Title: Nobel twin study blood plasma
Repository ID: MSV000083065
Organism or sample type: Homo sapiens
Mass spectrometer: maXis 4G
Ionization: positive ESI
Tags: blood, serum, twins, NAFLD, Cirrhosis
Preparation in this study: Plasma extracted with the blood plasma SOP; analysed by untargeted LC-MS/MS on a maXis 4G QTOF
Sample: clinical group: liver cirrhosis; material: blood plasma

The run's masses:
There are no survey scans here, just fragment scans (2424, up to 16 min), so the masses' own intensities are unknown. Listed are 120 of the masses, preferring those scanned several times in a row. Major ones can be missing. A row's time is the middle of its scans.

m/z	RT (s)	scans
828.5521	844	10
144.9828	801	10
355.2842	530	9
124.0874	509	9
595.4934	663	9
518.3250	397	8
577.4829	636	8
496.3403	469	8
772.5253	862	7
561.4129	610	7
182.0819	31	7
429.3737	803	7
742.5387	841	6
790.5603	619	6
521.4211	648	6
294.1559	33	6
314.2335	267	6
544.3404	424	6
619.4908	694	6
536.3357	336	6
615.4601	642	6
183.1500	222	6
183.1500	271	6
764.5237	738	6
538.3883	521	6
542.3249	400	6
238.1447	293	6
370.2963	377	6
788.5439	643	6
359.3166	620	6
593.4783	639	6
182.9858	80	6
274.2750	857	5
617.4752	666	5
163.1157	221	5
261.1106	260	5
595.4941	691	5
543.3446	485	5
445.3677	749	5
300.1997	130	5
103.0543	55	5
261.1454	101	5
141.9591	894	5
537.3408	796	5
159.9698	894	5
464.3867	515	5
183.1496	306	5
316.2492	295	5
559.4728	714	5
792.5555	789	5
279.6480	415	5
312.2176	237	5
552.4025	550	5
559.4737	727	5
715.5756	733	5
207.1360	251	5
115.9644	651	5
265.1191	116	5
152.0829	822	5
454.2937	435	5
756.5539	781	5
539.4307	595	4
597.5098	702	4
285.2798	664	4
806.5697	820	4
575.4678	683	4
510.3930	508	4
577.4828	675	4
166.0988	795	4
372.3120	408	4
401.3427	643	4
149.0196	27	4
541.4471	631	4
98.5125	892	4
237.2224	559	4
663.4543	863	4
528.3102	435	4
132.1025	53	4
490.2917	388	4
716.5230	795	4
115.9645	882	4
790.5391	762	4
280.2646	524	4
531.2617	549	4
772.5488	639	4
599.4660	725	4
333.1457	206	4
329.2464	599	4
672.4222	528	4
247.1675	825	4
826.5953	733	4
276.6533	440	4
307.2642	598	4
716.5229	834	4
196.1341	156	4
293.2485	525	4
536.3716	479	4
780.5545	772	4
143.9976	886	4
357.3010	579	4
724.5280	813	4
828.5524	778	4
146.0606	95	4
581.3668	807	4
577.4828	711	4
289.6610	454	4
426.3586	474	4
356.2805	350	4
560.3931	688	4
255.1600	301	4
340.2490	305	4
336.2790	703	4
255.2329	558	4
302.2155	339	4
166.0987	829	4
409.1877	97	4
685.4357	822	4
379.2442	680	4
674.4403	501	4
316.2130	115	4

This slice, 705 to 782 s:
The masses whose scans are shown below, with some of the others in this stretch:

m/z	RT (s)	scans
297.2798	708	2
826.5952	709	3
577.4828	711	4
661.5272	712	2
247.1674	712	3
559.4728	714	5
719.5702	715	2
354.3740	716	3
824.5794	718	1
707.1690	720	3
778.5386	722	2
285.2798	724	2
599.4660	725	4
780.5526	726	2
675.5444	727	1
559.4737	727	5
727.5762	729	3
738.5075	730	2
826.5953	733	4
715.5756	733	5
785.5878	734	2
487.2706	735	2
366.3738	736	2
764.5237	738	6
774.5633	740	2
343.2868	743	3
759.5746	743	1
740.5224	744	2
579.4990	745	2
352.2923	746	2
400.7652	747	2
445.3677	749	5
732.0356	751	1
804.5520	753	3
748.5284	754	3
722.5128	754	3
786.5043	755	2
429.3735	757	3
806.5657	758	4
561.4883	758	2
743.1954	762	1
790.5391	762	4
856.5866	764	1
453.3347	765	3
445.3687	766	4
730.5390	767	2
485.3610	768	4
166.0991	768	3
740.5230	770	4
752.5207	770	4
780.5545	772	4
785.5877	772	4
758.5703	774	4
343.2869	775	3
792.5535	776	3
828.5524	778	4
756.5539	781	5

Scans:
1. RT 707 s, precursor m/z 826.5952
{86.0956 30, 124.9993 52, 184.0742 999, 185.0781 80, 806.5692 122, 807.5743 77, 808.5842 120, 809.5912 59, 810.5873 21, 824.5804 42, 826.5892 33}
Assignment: Peaks explained: 808.5842 C46H83NO8P+, 184.0742 C5H15NO4P+. [M+H]+ of PC 38:4;O, C46H84NO9P.

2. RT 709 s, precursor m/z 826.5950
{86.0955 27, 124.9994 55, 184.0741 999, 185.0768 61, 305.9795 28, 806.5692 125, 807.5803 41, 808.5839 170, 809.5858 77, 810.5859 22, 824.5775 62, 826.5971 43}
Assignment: [M+H]+ of PC 38:4;O, C46H84NO9P.

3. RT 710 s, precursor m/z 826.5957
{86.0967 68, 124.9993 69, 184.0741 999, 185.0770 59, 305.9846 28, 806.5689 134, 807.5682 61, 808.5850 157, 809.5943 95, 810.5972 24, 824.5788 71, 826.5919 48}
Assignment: [M+H]+ of PC 38:4;O, C46H84NO9P.

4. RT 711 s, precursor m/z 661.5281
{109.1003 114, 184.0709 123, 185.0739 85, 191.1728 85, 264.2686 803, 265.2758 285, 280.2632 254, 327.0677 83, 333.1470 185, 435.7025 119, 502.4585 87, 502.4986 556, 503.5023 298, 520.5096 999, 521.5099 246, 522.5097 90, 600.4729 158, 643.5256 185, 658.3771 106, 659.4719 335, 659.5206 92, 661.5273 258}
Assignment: Composition C36H74N2O6P+; not identified further.

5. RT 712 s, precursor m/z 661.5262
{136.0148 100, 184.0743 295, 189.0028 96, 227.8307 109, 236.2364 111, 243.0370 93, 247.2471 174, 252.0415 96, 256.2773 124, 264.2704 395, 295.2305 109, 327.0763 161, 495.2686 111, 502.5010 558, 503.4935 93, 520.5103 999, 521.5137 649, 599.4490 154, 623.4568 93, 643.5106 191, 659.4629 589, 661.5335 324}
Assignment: Composition C36H74N2O6P+; not identified further. A better scan would help confirm this.

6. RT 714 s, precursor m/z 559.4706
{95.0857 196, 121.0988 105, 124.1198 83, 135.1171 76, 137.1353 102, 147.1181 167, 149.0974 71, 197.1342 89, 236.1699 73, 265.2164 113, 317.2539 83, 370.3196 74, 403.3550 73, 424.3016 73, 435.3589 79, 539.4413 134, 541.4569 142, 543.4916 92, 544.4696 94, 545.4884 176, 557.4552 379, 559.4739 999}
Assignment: Best ion formula, uncertain: C36H63O4+. A better scan would help confirm this.

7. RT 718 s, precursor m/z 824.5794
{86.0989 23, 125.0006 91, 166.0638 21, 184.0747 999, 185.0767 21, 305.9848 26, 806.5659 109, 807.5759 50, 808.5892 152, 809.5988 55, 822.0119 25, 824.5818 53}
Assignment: Fragments: 184.0747 C5H15NO4P+, 125.0006 C2H6O4P+. Likely formula C46H82NO9P ([M+H]+, ion C46H83NO9P+).

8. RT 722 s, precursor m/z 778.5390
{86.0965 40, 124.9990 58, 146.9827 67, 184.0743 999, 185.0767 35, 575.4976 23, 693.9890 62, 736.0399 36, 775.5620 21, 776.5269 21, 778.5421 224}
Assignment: Likely formula C44H76NO8P ([M+H]+, ion C44H77NO8P+).

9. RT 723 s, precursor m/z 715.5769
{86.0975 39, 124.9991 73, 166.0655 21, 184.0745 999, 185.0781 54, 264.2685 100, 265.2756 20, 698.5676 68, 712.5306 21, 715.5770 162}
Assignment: sphingomyelin; SM 35:2;O2; C40H79N2O6P; [M+H]+. Sum composition; the individual chains are not resolved.

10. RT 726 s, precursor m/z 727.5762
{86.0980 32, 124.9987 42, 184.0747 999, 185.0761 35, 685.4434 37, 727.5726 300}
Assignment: Fragments: 184.0747 C5H15NO4P+, 124.9987 C4HN2O3+. Lipid: SM 36:3;O2 (C41H79N2O6P, [M+H]+).

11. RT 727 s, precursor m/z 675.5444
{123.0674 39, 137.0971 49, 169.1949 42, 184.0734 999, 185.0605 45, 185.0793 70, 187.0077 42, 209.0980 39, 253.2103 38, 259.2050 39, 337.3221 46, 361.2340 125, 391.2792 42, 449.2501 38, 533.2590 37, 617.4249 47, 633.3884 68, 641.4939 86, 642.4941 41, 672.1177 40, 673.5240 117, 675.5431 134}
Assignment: Fragment formulas: 337.3221 C21H41N2O+, 185.0605 C12H9O2+, 184.0734 C5H15NO4P+, 137.0971 C9H13O+. Lipid: SM 32:1;O2 (C37H75N2O6P, [M+H]+). Sum composition; the individual chains are not resolved.

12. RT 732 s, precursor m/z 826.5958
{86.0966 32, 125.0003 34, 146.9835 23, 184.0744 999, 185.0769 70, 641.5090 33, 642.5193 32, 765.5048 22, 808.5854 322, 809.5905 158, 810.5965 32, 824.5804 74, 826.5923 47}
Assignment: [M+H]+ of PC 38:4;O, C46H84NO9P.

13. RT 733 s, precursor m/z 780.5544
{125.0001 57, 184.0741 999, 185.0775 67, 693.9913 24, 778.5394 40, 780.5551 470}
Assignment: PC 36:5, C44H78NO8P, [M+H]+; phosphatidylcholine by its class-specific fragments.

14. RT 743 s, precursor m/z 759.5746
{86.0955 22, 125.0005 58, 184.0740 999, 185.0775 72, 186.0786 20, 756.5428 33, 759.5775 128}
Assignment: Tentatively the lipid PC 34:2 (C42H80NO8P, [M+H]+). The selected precursor is its M+1 isotope peak.

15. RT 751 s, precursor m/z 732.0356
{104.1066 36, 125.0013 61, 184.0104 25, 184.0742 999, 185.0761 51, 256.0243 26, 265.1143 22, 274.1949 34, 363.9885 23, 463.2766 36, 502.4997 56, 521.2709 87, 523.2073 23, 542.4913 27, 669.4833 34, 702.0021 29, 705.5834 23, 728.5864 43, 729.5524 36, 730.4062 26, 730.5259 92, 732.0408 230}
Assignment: Tentative formulas, best first: C18H28N3O22P2S+ 0.14. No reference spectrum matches.

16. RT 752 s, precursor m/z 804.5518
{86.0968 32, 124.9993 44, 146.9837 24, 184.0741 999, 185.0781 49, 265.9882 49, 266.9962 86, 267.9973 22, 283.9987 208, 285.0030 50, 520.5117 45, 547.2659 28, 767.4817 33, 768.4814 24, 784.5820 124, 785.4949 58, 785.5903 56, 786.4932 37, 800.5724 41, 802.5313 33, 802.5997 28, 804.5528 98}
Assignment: Probably PC 38:7, C46H78NO8P, as [M+H]+.

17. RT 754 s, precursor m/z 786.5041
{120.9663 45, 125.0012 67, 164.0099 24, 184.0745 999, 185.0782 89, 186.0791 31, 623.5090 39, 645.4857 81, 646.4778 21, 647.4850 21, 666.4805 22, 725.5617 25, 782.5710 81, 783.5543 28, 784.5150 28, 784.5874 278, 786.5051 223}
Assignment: Best ion formula, uncertain: C43H74NNaO8P+.

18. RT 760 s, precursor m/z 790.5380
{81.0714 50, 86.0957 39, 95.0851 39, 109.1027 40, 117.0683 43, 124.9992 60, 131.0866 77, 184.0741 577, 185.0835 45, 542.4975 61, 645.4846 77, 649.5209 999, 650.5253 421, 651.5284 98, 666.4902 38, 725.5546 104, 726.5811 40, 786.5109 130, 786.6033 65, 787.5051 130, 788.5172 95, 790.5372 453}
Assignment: Composition C45H77NO8P+; not identified further.

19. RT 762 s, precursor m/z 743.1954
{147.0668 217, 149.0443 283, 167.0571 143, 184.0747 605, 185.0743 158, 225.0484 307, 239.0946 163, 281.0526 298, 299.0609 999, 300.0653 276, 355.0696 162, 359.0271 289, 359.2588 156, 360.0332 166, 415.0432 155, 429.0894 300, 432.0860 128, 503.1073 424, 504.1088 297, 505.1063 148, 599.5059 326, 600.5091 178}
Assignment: No confident formula. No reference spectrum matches.

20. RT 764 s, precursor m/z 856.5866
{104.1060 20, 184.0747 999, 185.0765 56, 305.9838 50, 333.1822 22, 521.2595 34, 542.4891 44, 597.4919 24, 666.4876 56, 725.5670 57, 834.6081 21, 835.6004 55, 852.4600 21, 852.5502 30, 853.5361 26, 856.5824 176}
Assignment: Assigned ions: 725.5670 C46H78O4P+, 666.4876 C38H69NO6P+, 184.0747 C5H15NO4P+. [M+H]+ of PC 42:9, C50H82NO8P (rule-based lipid annotation).

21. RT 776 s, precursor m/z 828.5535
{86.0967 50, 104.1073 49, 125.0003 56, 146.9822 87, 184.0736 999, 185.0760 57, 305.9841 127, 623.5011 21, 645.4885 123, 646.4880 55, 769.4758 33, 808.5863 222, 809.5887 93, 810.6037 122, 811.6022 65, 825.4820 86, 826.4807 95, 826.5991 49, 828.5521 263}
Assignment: Composition C46H80NNaO8P+; not identified further. This ion alone may not settle the call.

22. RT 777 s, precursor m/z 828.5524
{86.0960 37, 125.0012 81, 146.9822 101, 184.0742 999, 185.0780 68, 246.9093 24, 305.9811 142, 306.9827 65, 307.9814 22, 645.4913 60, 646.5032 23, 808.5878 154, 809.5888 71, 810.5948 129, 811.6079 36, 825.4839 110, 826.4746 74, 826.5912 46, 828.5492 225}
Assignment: Composition C46H80NNaO8P+; not identified further. Class: Glycerophospholipids. This ion alone may not settle the call.

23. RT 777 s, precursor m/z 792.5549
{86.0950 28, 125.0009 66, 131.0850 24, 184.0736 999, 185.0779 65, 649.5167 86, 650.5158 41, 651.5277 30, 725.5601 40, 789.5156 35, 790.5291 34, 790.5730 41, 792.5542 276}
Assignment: Assigned product ions: 649.5167 C36H74O7P+, 184.0736 C5H15NO4P+. Composition C45H79NO8P+; not identified further.

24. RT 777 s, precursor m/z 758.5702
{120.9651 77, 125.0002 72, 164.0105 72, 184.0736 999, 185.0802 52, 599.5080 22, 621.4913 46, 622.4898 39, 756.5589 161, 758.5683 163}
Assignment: [M+H]+ of PC 34:2, C42H80NO8P (rule-based lipid annotation).

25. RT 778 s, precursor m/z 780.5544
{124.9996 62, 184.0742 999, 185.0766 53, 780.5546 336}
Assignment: Comes out with scan 24, and the two masses fit one molecule, C42H80NO8P, as [M+H]+ there and [M+Na]+ here. The ion is then C42H80NNaO8P+.

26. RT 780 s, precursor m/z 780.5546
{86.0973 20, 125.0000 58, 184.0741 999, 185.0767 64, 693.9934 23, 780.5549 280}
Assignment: Elutes with scan 24, and the two masses fit one molecule, C42H80NO8P, as [M+H]+ there and [M+Na]+ here. So this ion is probably C42H80NNaO8P+.

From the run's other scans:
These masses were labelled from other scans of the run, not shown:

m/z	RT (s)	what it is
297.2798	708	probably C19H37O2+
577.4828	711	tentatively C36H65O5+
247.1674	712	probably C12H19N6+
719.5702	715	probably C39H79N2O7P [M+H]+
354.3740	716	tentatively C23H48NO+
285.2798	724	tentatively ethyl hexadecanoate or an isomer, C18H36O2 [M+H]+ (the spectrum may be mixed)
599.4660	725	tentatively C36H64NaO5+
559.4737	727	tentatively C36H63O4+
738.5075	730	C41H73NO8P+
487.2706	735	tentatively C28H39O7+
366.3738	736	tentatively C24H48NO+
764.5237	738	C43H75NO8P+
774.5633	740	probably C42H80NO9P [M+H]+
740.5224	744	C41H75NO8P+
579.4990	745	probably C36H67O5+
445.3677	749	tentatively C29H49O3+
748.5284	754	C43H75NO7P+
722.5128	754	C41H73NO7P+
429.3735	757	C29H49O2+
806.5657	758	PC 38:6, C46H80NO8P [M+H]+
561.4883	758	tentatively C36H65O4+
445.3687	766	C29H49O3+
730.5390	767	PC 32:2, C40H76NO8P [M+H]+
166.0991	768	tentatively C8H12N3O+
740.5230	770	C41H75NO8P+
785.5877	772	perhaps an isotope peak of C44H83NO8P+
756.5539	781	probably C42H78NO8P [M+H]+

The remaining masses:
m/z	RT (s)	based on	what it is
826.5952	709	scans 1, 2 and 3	PC 38:4;O, C46H84NO9P [M+H]+
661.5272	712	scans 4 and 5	C36H74N2O6P+
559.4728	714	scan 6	tentatively C36H63O4+
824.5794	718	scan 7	probably C46H82NO9P [M+H]+
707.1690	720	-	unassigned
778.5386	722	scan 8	probably C44H76NO8P [M+H]+
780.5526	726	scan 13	PC 36:5, C44H78NO8P [M+H]+
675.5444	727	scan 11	SM 32:1;O2, C37H75N2O6P [M+H]+
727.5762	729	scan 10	SM 36:3;O2, C41H79N2O6P [M+H]+
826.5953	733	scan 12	PC 38:4;O, C46H84NO9P [M+H]+
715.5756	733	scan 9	SM 35:2;O2, C40H79N2O6P [M+H]+
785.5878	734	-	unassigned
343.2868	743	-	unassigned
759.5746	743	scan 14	perhaps an isotope peak of C42H81NO8P+
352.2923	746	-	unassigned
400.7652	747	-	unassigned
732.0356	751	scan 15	unassigned
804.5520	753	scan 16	likely PC 38:7, C46H78NO8P [M+H]+
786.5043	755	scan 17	tentatively C43H74NNaO8P+
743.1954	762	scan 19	unassigned
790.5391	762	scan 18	C45H77NO8P+
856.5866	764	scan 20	PC 42:9, C50H82NO8P [M+H]+
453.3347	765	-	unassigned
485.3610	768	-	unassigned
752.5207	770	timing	probably [M+Na]+ of the molecule that gives 730.5390 (PC 32:2)
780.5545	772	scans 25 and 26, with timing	probably [M+Na]+ of the molecule that gives 758.5703 (PC 34:2)
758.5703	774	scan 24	PC 34:2, C42H80NO8P [M+H]+
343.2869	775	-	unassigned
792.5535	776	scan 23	C45H79NO8P+
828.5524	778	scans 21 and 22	probably C46H80NNaO8P+

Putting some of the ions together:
- At 767 s, 2 masses probably come from one molecule, PC 32:2 (C40H76NO8P): 730.5390 [M+H]+ and 752.5207 [M+Na]+.
- At 774 s, 2 masses probably come from one molecule, PC 34:2 (C42H80NO8P): 758.5703 [M+H]+ and 780.5545 [M+Na]+.